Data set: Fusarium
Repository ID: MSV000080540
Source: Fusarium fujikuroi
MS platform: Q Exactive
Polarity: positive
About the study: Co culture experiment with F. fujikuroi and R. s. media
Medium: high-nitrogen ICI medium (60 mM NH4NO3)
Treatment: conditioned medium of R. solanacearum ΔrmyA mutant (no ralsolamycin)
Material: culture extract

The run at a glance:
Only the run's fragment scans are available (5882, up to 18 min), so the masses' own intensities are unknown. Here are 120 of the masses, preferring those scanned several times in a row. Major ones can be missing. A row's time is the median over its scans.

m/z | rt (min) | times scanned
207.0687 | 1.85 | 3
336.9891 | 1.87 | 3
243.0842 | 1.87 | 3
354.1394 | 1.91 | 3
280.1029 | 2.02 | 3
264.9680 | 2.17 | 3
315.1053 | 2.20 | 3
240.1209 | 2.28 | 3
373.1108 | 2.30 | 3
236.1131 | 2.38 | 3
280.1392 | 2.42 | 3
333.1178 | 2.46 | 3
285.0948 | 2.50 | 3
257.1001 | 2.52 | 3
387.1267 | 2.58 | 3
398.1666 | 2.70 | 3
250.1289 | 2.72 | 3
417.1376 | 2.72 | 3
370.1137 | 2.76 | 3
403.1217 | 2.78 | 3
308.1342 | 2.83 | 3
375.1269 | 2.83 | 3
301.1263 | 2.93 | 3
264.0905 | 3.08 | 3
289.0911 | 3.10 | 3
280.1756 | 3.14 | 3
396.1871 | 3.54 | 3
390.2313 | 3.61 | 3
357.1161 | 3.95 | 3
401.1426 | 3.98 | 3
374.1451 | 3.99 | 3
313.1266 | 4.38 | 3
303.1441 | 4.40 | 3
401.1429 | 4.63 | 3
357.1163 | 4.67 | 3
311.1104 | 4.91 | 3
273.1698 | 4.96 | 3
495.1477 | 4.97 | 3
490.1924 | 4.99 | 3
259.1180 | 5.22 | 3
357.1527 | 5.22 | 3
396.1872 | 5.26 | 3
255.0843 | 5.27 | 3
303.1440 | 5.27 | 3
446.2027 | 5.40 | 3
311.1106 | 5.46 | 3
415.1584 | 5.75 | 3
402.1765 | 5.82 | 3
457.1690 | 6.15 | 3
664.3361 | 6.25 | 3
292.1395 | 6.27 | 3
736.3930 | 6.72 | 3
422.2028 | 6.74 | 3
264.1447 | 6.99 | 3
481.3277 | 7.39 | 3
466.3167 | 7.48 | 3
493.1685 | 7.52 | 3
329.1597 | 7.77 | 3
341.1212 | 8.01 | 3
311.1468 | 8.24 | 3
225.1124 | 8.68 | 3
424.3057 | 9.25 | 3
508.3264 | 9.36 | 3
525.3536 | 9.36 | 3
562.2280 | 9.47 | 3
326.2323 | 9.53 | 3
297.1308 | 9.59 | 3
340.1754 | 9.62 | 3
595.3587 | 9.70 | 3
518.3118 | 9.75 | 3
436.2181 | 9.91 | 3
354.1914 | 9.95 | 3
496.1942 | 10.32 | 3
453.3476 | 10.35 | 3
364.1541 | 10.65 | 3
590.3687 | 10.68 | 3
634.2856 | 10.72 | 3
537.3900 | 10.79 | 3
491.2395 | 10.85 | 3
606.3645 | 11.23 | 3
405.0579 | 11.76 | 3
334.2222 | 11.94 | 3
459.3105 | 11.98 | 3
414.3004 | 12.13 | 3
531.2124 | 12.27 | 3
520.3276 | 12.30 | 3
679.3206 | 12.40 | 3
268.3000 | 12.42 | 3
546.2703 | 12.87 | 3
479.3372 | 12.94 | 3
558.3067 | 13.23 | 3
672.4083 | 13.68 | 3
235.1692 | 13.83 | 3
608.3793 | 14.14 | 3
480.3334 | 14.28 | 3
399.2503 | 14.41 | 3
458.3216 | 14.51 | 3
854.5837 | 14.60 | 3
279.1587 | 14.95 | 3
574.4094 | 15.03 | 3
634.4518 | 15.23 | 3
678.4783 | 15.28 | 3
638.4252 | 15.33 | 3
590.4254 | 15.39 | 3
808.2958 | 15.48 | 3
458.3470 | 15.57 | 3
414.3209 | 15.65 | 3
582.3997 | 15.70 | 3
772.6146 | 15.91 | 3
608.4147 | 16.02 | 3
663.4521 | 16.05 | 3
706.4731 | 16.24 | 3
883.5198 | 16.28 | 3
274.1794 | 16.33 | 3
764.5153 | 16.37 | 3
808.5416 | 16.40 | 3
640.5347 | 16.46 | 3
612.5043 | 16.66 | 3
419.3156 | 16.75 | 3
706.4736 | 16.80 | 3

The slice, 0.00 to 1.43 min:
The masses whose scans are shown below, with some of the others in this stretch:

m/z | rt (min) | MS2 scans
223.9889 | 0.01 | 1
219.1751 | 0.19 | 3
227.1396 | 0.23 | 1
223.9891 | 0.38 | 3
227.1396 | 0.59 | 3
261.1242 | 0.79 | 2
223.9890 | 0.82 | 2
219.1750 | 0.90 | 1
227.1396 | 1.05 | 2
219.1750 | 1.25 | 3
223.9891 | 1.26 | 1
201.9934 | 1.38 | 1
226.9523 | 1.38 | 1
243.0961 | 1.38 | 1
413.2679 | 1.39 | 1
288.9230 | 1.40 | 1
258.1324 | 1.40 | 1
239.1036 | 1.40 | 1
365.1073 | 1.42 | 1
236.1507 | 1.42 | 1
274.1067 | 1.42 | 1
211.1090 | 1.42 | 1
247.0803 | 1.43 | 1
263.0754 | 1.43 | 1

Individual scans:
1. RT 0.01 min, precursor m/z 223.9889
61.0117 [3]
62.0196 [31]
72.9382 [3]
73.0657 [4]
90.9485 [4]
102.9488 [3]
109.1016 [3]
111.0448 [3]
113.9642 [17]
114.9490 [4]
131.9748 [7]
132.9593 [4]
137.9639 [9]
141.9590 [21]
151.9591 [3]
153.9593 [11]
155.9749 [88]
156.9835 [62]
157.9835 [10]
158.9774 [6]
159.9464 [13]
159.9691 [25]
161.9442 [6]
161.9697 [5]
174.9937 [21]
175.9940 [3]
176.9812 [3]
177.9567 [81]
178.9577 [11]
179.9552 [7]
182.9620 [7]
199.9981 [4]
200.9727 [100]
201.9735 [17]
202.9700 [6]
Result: Reads as inorganic or metal-containing ion.

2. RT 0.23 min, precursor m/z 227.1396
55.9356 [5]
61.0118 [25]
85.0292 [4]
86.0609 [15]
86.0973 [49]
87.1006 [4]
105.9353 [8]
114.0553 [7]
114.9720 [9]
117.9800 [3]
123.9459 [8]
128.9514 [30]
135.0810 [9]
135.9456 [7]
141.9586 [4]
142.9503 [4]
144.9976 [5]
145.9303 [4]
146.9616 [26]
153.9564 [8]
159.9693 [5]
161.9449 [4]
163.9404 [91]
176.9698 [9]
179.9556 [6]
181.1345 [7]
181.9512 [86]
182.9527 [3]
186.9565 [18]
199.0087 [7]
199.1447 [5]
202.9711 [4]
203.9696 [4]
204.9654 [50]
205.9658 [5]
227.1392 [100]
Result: Low-mass fragments fit 114.0553 C5H8NO2+, 86.0973 C5H12N+, 86.0609 C4H8NO+.

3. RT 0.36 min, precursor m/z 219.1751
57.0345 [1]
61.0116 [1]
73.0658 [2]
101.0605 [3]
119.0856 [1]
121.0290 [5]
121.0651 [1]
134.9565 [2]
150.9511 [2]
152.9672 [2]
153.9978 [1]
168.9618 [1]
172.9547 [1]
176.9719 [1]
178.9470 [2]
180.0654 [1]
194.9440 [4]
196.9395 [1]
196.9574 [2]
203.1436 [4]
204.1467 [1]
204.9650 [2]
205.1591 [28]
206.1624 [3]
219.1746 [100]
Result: Ion formula probably C15H23O+.
Fragment ions: 73.0658: C4H9O+; 203.1436: C14H19O+; 205.1591: C14H21O+; 219.1746: precursor

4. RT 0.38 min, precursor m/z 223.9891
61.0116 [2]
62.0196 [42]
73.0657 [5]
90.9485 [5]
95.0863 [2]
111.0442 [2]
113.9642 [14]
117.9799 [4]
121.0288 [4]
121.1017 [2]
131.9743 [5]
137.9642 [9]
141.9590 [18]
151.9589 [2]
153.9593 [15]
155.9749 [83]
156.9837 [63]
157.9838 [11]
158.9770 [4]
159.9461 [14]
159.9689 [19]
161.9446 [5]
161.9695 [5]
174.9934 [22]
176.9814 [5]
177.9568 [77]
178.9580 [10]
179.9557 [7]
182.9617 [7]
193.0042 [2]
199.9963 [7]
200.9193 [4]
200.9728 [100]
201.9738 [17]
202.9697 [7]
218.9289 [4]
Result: Reads as inorganic or metal-containing ion.

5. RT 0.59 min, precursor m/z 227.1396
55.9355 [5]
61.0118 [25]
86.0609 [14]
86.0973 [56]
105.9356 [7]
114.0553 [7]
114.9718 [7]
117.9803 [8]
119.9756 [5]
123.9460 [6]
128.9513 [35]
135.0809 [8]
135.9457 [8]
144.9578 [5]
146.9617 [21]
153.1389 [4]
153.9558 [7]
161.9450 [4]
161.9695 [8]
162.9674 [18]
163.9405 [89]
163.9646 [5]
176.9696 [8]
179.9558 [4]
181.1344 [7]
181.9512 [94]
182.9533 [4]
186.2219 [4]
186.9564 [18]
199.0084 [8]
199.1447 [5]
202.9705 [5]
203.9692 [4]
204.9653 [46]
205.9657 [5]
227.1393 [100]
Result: Low-mass fragments fit 114.0553 C5H8NO2+, 86.0973 C5H12N+, 86.0609 C4H8NO+.

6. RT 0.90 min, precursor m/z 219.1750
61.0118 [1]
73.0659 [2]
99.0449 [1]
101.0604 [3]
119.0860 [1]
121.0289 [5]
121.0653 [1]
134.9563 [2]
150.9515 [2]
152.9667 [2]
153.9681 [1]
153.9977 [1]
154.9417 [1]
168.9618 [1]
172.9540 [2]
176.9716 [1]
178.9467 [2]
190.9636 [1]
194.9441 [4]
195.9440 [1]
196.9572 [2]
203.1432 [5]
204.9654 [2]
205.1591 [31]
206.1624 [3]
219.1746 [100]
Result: Ion formula probably C15H23O+.
Fragment ions: 73.0659: C4H9O+; 203.1432: C14H19O+; 205.1591: C14H21O+; 219.1746: precursor

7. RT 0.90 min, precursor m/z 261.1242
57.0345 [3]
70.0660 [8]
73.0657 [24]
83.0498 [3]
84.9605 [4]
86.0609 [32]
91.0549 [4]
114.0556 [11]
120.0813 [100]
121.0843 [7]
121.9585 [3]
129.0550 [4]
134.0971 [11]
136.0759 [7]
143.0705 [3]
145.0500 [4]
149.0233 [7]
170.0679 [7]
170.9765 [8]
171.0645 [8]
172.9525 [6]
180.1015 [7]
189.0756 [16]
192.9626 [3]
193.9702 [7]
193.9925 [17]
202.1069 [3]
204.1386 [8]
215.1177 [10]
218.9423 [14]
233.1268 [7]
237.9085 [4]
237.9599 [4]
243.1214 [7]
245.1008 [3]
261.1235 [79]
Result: Tentatively cyclo(Phe-4-Hyp), O=C1C(Cc2ccccc2)N=C(O)C2CC(O)CN12 or a related isomer (C14H16N2O3, [M+H]+). Likely class: Carboxylic acids and derivatives.
Fragment ions: 70.0660: C4H8N+; 73.0657: C4H9O+; 86.0609: C4H8NO+; 114.0556: C5H8NO2+; 120.0813: C8H10N+; 134.0971: C9H12N+; 136.0759: C8H10NO+; 149.0233: C8H5O3+; 180.1015: C10H14NO2+; 215.1177: C13H15N2O+; 261.1235: precursor
Ranked candidates for C14H16N2O3 [M+H]+: cyclo(Phe-4-Hyp), O=C1C(Cc2ccccc2)N=C(O)C2CC(O)CN12, p=18%; cyclo(-L-Phe-D-6-Hyp), O=C1C(Cc2ccccc2)N=C(O)C2(O)CCCN12, p=7%; none of these, p=75%

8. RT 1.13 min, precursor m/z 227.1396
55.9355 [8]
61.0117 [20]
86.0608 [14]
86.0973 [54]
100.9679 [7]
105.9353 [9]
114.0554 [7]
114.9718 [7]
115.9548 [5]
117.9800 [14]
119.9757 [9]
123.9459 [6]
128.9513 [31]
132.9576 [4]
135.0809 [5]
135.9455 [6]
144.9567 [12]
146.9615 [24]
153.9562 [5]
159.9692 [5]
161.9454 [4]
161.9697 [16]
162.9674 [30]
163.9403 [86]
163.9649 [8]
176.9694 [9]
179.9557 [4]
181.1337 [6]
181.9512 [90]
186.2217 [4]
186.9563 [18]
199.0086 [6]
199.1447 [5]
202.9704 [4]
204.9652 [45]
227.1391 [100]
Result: Low-mass fragments fit 114.0554 C5H8NO2+, 86.0973 C5H12N+, 86.0608 C4H8NO+.

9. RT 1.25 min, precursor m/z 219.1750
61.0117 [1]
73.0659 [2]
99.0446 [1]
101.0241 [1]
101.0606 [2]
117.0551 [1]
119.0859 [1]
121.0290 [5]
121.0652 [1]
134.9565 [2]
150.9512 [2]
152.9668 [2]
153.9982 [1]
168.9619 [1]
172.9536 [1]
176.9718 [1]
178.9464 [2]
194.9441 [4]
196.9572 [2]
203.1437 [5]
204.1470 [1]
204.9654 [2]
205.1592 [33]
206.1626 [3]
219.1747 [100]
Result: Ion formula probably C15H23O+.
Fragment ions: 73.0659: C4H9O+; 121.0652: C8H9O+; 203.1437: C14H19O+; 205.1592: C14H21O+; 219.1747: precursor

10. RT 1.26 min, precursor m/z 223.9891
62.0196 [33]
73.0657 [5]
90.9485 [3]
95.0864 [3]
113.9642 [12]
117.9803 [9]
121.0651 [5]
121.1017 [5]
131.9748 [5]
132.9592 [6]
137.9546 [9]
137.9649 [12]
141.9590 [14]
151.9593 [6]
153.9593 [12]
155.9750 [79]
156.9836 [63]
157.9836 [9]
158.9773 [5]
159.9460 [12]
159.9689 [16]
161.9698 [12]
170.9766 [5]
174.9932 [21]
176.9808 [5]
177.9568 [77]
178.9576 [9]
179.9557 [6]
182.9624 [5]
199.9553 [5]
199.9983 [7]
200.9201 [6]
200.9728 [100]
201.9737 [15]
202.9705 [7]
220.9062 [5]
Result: Reads as inorganic or metal-containing ion.

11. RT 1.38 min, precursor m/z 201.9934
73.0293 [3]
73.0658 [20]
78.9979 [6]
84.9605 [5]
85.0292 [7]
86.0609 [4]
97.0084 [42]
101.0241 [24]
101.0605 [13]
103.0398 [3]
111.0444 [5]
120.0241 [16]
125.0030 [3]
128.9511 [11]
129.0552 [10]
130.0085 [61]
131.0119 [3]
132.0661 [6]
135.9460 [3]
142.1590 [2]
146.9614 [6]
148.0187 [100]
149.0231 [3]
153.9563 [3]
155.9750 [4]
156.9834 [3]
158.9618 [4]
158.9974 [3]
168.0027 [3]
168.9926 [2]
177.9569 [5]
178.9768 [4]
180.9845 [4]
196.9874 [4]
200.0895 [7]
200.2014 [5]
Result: No confident match or formula.

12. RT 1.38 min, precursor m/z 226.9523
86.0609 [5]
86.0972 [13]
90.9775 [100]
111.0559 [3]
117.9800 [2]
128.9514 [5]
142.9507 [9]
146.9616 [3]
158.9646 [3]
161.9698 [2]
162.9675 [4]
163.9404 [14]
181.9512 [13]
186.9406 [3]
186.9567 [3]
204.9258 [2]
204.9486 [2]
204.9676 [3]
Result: Reads as salt cluster ion.

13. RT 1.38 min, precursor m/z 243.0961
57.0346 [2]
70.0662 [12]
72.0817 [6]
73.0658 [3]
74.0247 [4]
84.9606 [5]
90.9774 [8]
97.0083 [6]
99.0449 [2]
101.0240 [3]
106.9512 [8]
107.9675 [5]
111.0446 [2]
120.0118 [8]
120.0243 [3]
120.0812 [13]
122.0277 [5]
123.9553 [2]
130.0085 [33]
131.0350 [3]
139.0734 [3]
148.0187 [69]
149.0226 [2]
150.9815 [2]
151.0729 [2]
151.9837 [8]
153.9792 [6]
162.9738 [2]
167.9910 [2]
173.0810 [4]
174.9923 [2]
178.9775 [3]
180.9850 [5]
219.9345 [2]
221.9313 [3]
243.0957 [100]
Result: Low-mass fragments fit 74.0247 C2H4NO2+, 72.0817 C4H10N+, 70.0662 C4H8N+.

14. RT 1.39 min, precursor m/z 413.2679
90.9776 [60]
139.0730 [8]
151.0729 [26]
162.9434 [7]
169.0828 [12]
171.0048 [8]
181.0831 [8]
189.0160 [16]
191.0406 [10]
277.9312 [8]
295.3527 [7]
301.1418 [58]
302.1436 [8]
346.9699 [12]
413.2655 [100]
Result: Ion formula probably C24H38NaO4+. Likely class: Benzene and substituted derivatives.
Fragment ions: 139.0730: C6H12NaO2+; 151.0729: C7H12NaO2+; 181.0831: C8H14NaO3+; 189.0160: C8H6NaO4+; 301.1418: C16H22NaO4+; 413.2655: precursor

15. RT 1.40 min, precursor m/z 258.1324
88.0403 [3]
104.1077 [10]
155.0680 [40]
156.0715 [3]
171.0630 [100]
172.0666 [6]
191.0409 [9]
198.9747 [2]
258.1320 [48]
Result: Ion formula probably C10H21NNaO5+.
Fragment ions: 104.1077: C5H14NO+; 155.0680: C6H12NaO3+; 171.0630: C6H12NaO4+; 258.1320: precursor

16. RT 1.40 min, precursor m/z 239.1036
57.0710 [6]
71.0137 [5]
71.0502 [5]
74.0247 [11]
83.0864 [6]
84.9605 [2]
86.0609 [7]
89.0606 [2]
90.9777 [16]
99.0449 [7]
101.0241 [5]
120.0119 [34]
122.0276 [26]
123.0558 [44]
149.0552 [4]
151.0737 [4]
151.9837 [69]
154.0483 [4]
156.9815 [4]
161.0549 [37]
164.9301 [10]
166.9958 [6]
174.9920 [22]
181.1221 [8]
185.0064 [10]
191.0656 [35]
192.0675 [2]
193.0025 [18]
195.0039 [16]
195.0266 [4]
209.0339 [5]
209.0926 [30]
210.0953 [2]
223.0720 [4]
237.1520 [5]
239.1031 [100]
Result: Low-mass fragments fit 101.0241 C4H5O3+, 99.0449 C5H7O2+, 86.0609 C4H8NO+, 83.0864 C6H11+, 74.0247 C2H4NO2+, 71.0502 C4H7O+, 71.0137 C3H3O2+, 57.0710 C4H9+.

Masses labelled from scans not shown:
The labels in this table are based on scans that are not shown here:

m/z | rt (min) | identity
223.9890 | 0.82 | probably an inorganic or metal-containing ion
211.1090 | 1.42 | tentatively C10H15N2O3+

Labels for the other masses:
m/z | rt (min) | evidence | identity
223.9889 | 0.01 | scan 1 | probably an inorganic or metal-containing ion
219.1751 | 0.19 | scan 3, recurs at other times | tentatively C15H23O+ (perhaps background, or a peak's tail)
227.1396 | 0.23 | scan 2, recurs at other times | not assigned (perhaps background, or a peak's tail)
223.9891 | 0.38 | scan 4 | probably an inorganic or metal-containing ion
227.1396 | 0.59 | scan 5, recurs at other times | not assigned (perhaps background, or a peak's tail)
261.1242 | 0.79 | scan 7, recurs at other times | tentatively cyclo(Phe-4-Hyp) or an isomer, C14H16N2O3 [M+H]+ (perhaps background, or a peak's tail)
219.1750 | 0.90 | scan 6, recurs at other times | tentatively C15H23O+ (perhaps background, or a peak's tail)
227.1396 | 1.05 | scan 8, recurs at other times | not assigned (perhaps background, or a peak's tail)
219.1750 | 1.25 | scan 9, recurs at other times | tentatively C15H23O+ (perhaps background, or a peak's tail)
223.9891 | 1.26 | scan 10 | probably an inorganic or metal-containing ion
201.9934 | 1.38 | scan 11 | not assigned
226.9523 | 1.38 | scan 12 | probably a salt cluster ion
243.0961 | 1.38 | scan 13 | not assigned
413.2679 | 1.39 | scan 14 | tentatively C24H38NaO4+
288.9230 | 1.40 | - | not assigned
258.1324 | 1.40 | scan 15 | tentatively C10H21NNaO5+
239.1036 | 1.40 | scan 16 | not assigned
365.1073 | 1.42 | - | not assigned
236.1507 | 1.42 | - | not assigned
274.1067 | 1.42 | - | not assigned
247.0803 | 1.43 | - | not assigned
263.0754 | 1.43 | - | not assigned